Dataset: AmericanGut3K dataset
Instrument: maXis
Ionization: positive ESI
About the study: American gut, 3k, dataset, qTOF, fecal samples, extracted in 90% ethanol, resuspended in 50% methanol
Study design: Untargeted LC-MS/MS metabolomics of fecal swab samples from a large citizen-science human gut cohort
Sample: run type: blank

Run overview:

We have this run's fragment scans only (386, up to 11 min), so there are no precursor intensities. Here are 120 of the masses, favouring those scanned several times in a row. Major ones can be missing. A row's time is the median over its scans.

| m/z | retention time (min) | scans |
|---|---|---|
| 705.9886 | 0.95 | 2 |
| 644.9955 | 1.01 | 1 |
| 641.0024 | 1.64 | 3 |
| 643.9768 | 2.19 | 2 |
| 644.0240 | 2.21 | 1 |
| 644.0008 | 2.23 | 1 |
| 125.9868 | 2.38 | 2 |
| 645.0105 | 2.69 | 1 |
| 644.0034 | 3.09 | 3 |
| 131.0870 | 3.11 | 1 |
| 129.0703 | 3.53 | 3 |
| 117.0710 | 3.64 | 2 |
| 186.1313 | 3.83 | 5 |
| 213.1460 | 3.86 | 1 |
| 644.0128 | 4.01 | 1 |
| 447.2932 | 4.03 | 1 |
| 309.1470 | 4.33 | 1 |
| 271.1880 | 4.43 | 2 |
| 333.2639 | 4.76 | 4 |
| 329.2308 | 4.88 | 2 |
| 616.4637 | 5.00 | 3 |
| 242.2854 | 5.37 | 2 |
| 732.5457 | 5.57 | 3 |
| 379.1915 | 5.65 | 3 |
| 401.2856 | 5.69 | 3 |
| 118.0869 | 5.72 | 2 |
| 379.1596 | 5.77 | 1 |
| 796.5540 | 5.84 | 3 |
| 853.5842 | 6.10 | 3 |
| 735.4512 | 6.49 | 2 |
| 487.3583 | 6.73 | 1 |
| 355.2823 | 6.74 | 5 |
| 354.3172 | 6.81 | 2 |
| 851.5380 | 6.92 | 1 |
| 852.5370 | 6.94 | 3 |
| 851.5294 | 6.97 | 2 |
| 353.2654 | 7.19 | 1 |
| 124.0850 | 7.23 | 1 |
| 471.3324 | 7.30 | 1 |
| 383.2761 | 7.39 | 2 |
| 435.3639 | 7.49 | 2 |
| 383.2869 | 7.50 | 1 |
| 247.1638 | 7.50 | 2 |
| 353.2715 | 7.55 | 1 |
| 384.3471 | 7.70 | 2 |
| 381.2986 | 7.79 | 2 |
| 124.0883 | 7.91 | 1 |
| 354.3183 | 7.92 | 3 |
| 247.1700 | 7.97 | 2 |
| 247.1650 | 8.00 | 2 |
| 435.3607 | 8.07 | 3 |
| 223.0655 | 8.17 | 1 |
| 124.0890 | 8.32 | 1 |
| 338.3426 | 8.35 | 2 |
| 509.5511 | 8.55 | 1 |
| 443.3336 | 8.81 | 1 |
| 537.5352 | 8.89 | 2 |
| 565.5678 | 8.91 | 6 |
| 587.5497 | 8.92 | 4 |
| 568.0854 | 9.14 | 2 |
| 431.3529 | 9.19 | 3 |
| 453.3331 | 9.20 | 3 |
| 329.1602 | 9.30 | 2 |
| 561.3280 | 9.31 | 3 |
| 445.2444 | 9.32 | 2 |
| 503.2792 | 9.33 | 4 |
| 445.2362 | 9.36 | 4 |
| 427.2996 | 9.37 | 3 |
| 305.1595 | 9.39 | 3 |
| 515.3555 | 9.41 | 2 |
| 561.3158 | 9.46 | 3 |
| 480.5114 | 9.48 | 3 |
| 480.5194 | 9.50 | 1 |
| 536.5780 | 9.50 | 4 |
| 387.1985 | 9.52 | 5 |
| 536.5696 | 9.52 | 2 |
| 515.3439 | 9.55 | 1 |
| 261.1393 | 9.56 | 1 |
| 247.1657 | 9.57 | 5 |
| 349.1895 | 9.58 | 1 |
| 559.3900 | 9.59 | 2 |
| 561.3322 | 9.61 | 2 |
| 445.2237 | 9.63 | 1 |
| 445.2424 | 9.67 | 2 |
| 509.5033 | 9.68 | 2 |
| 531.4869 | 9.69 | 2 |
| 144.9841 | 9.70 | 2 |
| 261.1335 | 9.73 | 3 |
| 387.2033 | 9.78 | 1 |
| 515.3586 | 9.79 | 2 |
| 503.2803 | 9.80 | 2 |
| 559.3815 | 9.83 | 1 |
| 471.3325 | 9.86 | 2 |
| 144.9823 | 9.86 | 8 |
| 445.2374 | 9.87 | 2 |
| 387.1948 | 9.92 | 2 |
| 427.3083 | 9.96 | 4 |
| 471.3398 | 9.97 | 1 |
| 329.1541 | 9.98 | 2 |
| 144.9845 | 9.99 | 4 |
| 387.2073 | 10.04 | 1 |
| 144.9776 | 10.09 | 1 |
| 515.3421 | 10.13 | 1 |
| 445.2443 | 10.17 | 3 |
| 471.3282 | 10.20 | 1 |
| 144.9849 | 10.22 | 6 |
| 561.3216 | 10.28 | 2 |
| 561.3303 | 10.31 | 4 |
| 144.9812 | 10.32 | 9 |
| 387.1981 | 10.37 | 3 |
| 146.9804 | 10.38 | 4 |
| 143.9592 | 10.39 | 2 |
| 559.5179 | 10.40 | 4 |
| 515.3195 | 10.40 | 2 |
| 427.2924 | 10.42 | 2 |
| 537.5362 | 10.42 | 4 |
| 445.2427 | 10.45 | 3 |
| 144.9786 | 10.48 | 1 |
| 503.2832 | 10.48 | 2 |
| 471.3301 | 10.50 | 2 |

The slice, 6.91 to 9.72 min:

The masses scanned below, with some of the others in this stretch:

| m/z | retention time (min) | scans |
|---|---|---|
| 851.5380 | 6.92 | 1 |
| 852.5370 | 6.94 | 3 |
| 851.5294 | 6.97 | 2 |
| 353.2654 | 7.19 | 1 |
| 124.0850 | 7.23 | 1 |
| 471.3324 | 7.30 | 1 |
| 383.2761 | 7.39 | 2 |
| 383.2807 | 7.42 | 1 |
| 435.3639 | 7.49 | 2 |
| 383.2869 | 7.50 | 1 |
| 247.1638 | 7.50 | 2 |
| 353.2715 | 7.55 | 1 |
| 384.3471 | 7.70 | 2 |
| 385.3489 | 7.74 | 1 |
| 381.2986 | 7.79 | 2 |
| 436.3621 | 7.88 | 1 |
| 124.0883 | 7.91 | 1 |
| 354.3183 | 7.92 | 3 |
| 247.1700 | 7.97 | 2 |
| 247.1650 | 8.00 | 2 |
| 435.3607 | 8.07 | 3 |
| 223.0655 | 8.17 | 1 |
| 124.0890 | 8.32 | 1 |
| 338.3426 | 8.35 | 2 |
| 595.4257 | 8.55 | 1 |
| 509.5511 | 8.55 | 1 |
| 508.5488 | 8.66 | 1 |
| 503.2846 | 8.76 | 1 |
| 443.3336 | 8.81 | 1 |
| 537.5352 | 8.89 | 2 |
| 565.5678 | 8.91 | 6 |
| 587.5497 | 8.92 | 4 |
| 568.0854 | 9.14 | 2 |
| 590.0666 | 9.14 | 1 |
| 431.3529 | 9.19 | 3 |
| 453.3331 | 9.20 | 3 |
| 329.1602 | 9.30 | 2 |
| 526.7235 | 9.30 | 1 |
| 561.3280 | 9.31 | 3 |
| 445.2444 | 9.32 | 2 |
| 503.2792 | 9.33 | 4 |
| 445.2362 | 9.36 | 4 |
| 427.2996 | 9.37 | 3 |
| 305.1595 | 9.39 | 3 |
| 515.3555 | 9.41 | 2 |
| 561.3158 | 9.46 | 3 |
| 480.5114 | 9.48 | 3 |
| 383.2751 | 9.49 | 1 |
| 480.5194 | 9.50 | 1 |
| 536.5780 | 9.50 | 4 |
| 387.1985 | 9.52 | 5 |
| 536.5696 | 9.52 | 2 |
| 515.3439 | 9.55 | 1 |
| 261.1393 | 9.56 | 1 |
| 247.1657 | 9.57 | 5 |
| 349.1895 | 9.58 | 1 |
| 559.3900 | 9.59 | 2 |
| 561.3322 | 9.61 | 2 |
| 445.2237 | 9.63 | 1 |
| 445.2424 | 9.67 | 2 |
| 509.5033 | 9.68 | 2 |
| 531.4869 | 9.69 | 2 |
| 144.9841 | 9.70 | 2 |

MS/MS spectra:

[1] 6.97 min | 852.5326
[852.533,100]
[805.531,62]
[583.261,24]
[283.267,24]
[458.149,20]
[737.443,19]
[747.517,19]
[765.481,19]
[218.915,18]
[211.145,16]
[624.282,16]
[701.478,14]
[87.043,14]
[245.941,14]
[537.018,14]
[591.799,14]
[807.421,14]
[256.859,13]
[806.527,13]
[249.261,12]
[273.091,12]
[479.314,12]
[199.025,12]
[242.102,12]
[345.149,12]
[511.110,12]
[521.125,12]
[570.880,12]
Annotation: Losses from the precursor: CH2O2 to 806.527. Low-mass fragments fit 87.043 C4H7O2+.

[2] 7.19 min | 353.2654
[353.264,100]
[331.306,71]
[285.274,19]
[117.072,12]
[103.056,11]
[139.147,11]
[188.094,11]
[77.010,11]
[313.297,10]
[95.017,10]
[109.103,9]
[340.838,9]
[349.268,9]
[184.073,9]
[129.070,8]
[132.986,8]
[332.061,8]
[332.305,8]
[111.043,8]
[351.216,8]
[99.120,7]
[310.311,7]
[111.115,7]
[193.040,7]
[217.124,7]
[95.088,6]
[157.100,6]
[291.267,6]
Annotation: Tentative composition C19H38NaO4+. This ion alone may not settle the call.

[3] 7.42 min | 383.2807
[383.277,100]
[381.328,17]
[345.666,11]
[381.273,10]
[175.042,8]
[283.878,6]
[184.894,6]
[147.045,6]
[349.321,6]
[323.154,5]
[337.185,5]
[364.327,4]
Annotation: Tentative composition C22H39O5+. A better scan would help confirm this.

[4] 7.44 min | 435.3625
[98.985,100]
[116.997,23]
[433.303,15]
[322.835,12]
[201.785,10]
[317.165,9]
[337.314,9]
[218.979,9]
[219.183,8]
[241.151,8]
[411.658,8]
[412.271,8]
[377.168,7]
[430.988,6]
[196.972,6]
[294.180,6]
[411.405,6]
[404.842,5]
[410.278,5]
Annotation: [M+H]+ of C24H51O4P; a weak lead is Tris(2-ethylhexyl)phosphate, CCCCC(CC)COP(=O)(OCC(CC)CCCC)OCC(CC)CCCC or something close to it. A better scan would help confirm this. Estimated probability 0.52.
Ranked candidates for C24H51O4P [M+H]+: 31% Tris(2-ethylhexyl)phosphate, CCCCC(CC)COP(=O)(OCC(CC)CCCC)OCC(CC)CCCC; 5% didodecyl hydrogen phosphate, CCCCCCCCCCCCOP(=O)(O)OCCCCCCCCCCCC; 4% trioctyl phosphate, CCCCCCCCOP(=O)(OCCCCCCCC)OCCCCCCCC; 60% none of these
Fragment ions: 98.985 = H4O4P+

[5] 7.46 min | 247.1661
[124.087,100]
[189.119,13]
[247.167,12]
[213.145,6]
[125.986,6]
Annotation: Composition C12H19N6+; not identified further. A better scan would help confirm this. Estimated probability 0.96.
Fragment ions: 124.087 = C6H10N3+; 247.167 = precursor

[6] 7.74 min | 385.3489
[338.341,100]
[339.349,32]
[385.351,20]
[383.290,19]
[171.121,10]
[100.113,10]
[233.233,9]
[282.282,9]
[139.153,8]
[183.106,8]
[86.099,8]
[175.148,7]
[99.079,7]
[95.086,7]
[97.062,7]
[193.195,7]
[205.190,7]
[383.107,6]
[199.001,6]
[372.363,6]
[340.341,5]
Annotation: Tentative composition C23H46NO3+. What was isolated is the M+1 isotope of that ion. Estimated probability 0.65.

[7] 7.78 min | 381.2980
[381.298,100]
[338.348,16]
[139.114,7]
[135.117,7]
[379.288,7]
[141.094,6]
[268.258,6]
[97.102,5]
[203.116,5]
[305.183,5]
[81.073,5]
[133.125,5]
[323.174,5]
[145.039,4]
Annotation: Tentative composition C23H41O4+. A better scan would help confirm this.

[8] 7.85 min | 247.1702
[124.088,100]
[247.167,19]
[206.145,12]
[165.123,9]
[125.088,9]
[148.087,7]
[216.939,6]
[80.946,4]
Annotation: Tentative composition C16H23O2+. Estimated probability 0.54.

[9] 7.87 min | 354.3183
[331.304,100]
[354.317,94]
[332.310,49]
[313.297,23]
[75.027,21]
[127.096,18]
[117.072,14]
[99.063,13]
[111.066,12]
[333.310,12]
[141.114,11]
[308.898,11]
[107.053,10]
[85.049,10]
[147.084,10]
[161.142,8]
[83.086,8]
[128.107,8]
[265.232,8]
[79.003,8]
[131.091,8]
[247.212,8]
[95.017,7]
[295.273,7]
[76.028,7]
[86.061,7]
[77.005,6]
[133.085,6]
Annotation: Low-mass fragments fit 111.066 C4H7N4+, 83.086 C6H11+.

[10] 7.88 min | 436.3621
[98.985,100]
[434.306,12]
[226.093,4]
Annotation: Tentatively Tris(2-ethylhexyl)phosphate, CCCCC(CC)COP(=O)(OCC(CC)CCCC)OCC(CC)CCCC (C24H51O4P, [M+H]+). Estimated probability 0.54. Likely class: Organic phosphoric acids and derivatives. What was isolated is the M+1 isotope of that ion.

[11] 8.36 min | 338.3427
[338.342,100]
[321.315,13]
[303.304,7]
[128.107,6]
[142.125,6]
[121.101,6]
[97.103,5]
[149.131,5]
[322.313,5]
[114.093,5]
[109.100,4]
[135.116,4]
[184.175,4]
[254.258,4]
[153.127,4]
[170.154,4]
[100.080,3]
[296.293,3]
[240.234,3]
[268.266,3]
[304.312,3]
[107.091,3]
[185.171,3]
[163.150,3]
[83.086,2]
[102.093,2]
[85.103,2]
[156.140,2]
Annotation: Tentatively the lipid FA 22:1 amide (C22H43NO, [M+H]+).

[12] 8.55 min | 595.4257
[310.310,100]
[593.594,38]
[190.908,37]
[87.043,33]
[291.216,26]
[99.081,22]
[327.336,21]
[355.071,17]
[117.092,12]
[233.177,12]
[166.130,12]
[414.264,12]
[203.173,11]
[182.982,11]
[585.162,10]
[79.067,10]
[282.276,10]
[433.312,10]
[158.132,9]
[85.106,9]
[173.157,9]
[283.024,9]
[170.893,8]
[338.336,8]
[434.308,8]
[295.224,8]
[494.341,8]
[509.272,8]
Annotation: Low-mass fragments fit 117.092 C6H13O2+, 99.081 C6H11O+, 87.043 C4H7O2+.

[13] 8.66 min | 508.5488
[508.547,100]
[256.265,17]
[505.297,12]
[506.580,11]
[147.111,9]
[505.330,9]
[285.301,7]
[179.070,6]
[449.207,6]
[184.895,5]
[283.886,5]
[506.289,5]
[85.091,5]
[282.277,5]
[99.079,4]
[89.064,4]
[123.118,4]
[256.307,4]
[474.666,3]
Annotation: Tentative composition C34H70NO+. A better scan would help confirm this.

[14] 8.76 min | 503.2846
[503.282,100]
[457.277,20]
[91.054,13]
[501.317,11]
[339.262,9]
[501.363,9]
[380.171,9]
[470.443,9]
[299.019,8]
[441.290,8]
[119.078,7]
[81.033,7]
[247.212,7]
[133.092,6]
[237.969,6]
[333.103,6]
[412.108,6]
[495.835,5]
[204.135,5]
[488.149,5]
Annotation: Losses from the precursor: CH2O2 to 457.277. Low-mass fragments fit 91.054 C7H7+. Often a marker: 91.054 (benzyl or tropylium); isomers are possible.

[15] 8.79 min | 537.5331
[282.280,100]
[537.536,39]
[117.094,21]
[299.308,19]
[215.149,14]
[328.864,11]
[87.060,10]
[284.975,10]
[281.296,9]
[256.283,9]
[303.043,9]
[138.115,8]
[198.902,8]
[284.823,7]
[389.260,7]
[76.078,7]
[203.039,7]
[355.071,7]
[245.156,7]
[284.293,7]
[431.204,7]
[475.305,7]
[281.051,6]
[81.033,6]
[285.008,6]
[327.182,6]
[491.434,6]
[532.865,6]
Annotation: Tentative composition C34H69N2O2+. A better scan would help confirm this. Estimated probability 0.72.
Ranked candidates for C34H68N2O2 [M+H]+: 24% N-[2-(hexadecanoylamino)ethyl]hexadecanamide, CCCCCCCCCCCCCCCC(=O)NCCNC(=O)CCCCCCCCCCCCCCC; 3% 2-hexyl-N-[2-(2-hexyldecanoylamino)ethyl]decanamide, CCCCCCCCC(CCCCCC)C(=O)NCCNC(=O)C(CCCCCC)CCCCCCCC; 73% none of these
Fragment ions: 81.033 = C5H5O+; 281.296 = C18H37N2+; 282.280 = C18H36NO+; 284.293 = C18H38NO+; 537.536 = precursor

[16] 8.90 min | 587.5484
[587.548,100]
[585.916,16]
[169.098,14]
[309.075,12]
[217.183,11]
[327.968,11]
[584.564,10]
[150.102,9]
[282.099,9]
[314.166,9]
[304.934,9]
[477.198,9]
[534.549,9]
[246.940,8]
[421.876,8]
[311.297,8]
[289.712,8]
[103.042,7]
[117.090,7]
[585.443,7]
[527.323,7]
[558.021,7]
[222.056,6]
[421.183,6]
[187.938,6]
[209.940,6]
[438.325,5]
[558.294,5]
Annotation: Tentative composition C36H72N2NaO2+. This ion alone may not settle the call.

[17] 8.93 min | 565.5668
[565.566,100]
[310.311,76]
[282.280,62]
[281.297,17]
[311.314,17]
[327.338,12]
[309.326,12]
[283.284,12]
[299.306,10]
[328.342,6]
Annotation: [M+H]+ of C36H72N2O2; probably N-[2-(hexadecanoylamino)ethyl]octadecanamide, CCCCCCCCCCCCCCCCCC(=O)NCCNC(=O)CCCCCCCCCCCCCCC or a near isomer. Estimated probability 0.74. Likely class: Fatty Acyls. A better scan would help confirm this.
Fragment ions: 282.280 = C18H36NO+; 299.306 = C18H39N2O+; 309.326 = C20H41N2+; 310.311 = C20H40NO+; 327.338 = C20H43N2O+; 565.566 = precursor

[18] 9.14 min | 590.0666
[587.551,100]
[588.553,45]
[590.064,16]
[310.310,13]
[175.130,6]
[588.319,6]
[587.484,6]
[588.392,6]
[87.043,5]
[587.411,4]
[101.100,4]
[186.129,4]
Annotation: Reads as inorganic or metal-containing ion. Estimated probability 0.80.

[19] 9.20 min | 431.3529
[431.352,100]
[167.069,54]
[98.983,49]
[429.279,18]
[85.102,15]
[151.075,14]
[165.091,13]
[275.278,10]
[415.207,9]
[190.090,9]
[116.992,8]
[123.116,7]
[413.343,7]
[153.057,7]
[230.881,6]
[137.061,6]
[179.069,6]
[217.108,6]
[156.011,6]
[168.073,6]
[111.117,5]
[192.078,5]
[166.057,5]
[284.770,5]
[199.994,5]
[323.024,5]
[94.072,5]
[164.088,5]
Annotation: Tentative composition C28H47O3+.

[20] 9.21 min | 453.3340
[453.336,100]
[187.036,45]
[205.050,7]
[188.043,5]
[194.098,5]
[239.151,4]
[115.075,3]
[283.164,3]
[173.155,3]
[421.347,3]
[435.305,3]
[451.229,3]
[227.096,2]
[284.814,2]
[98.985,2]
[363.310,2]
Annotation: Composition C30H45O3+; not identified further. A better scan would help confirm this.

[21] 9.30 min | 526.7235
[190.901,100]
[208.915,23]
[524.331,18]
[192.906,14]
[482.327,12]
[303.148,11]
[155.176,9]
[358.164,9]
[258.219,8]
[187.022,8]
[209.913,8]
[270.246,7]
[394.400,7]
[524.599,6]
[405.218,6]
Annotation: Reads as inorganic or metal-containing ion. A better scan would help confirm this. Estimated probability 0.69.

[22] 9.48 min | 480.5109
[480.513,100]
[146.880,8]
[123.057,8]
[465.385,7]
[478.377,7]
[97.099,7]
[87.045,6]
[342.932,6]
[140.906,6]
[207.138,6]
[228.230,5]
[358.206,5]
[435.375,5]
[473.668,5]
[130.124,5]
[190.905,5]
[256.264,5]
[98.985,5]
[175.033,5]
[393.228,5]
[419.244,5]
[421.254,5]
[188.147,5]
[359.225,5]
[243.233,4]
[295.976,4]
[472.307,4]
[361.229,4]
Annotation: Tentative composition C32H66NO+. A better scan would help confirm this.

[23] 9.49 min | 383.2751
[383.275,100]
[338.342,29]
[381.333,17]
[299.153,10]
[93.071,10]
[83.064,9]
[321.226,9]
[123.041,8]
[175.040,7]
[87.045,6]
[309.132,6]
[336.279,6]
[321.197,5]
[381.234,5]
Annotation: Low-mass fragments fit 93.071 C7H9+, 87.045 C4H7O2+.

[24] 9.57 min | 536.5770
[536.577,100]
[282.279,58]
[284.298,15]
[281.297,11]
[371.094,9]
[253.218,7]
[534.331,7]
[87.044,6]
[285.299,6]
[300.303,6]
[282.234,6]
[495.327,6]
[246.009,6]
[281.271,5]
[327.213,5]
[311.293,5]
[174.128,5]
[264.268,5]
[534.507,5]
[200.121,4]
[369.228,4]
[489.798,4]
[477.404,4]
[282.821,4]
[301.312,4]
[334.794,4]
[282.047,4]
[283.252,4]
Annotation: Tentative composition C36H74NO+. A better scan would help confirm this.

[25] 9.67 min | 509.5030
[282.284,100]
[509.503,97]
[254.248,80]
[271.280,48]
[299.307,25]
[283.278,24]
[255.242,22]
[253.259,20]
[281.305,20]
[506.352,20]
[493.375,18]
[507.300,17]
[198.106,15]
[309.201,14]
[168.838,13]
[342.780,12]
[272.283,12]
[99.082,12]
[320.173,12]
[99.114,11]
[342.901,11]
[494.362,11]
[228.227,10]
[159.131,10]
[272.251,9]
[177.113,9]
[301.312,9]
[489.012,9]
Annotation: Tentative composition C32H65N2O2+. A better scan would help confirm this. Much of the strong signal is not assigned to this ion.

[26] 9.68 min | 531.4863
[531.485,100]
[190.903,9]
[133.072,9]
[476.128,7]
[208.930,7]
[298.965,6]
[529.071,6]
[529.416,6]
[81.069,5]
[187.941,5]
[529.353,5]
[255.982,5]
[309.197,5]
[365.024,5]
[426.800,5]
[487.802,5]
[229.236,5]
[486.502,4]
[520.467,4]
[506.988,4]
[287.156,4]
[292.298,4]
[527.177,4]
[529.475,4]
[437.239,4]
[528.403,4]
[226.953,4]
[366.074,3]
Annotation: Tentative composition C32H64N2NaO2+. This ion alone may not settle the call.

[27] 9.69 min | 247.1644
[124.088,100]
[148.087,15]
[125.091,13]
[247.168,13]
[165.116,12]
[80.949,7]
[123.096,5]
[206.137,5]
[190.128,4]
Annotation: Composition C11H23N2O4+; not identified further. A better scan would help confirm this. Estimated probability 0.95.

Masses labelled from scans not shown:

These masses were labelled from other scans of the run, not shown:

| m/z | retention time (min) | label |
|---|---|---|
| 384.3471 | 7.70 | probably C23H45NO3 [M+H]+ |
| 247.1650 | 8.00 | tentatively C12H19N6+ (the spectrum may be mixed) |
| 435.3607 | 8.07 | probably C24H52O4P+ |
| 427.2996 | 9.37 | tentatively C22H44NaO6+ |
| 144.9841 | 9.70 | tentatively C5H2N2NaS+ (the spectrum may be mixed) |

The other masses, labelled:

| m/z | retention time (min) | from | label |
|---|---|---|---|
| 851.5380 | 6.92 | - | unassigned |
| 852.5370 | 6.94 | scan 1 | unassigned |
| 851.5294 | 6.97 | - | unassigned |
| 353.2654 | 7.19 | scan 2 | tentatively C19H38NaO4+ |
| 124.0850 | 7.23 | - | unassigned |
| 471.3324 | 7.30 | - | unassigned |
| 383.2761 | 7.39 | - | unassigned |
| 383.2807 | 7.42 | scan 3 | tentatively C22H39O5+ |
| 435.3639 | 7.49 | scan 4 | tentatively Tris(2-ethylhexyl)phosphate or an isomer, C24H51O4P [M+H]+, usually a lab contaminant |
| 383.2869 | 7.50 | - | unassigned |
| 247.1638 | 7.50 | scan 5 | probably C12H19N6+ |
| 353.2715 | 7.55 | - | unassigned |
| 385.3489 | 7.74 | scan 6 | perhaps an isotope peak of C23H46NO3+ |
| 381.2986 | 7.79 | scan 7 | tentatively C23H41O4+ |
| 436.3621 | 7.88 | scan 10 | perhaps an isotope peak of C24H52O4P+ |
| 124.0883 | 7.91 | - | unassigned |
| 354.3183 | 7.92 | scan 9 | unassigned |
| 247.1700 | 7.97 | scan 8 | tentatively C16H23O2+ |
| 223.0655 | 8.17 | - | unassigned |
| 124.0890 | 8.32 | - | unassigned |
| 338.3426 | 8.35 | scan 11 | tentatively FA 22:1 amide, C22H43NO [M+H]+, usually a lab contaminant |
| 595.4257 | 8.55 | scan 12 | unassigned |
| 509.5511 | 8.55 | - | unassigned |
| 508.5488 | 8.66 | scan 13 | tentatively C34H70NO+ |
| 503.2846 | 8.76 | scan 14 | unassigned |
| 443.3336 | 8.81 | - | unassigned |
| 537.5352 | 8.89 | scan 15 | tentatively C34H69N2O2+ |
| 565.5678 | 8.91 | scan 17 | likely N-[2-(hexadecanoylamino)ethyl]octadecanamide or an isomer, C36H72N2O2 [M+H]+, usually a lab contaminant |
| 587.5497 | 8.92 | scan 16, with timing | probably [M+Na]+ of the molecule that gives 565.5678 (likely N-[2-(hexadecanoylamino)ethyl]octadecanamide or an isomer), usually a lab contaminant |
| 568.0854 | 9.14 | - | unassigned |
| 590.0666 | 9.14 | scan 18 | probably an inorganic or metal-containing ion |
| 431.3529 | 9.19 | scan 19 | tentatively C28H47O3+ |
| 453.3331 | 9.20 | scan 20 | probably C30H45O3+ |
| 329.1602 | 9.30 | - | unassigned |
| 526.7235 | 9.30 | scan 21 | probably an inorganic or metal-containing ion |
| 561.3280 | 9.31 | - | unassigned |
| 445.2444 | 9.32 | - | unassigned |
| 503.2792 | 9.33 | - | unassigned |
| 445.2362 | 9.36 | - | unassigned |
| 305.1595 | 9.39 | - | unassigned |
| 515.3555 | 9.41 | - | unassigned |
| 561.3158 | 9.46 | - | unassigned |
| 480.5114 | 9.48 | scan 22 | tentatively C32H66NO+ |
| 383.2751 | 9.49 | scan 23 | unassigned |
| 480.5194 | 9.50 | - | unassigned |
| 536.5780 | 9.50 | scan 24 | tentatively C36H74NO+ |
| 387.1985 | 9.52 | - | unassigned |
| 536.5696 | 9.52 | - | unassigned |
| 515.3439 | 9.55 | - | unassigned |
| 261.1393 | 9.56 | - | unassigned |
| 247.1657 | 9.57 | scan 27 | probably C11H23N2O4+ |
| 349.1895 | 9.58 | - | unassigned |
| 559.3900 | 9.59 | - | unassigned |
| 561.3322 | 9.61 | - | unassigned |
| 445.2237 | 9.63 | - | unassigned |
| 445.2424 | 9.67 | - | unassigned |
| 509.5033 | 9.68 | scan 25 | tentatively C32H65N2O2+ (the spectrum may be mixed) |
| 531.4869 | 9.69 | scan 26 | tentatively C32H64N2NaO2+ |

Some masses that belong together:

- At 8.91 min, 2 masses probably come from one molecule, likely N-[2-(hexadecanoylamino)ethyl]octadecanamide or an isomer (C36H72N2O2), usually a lab contaminant: 565.5678 [M+H]+ and 587.5497 [M+Na]+.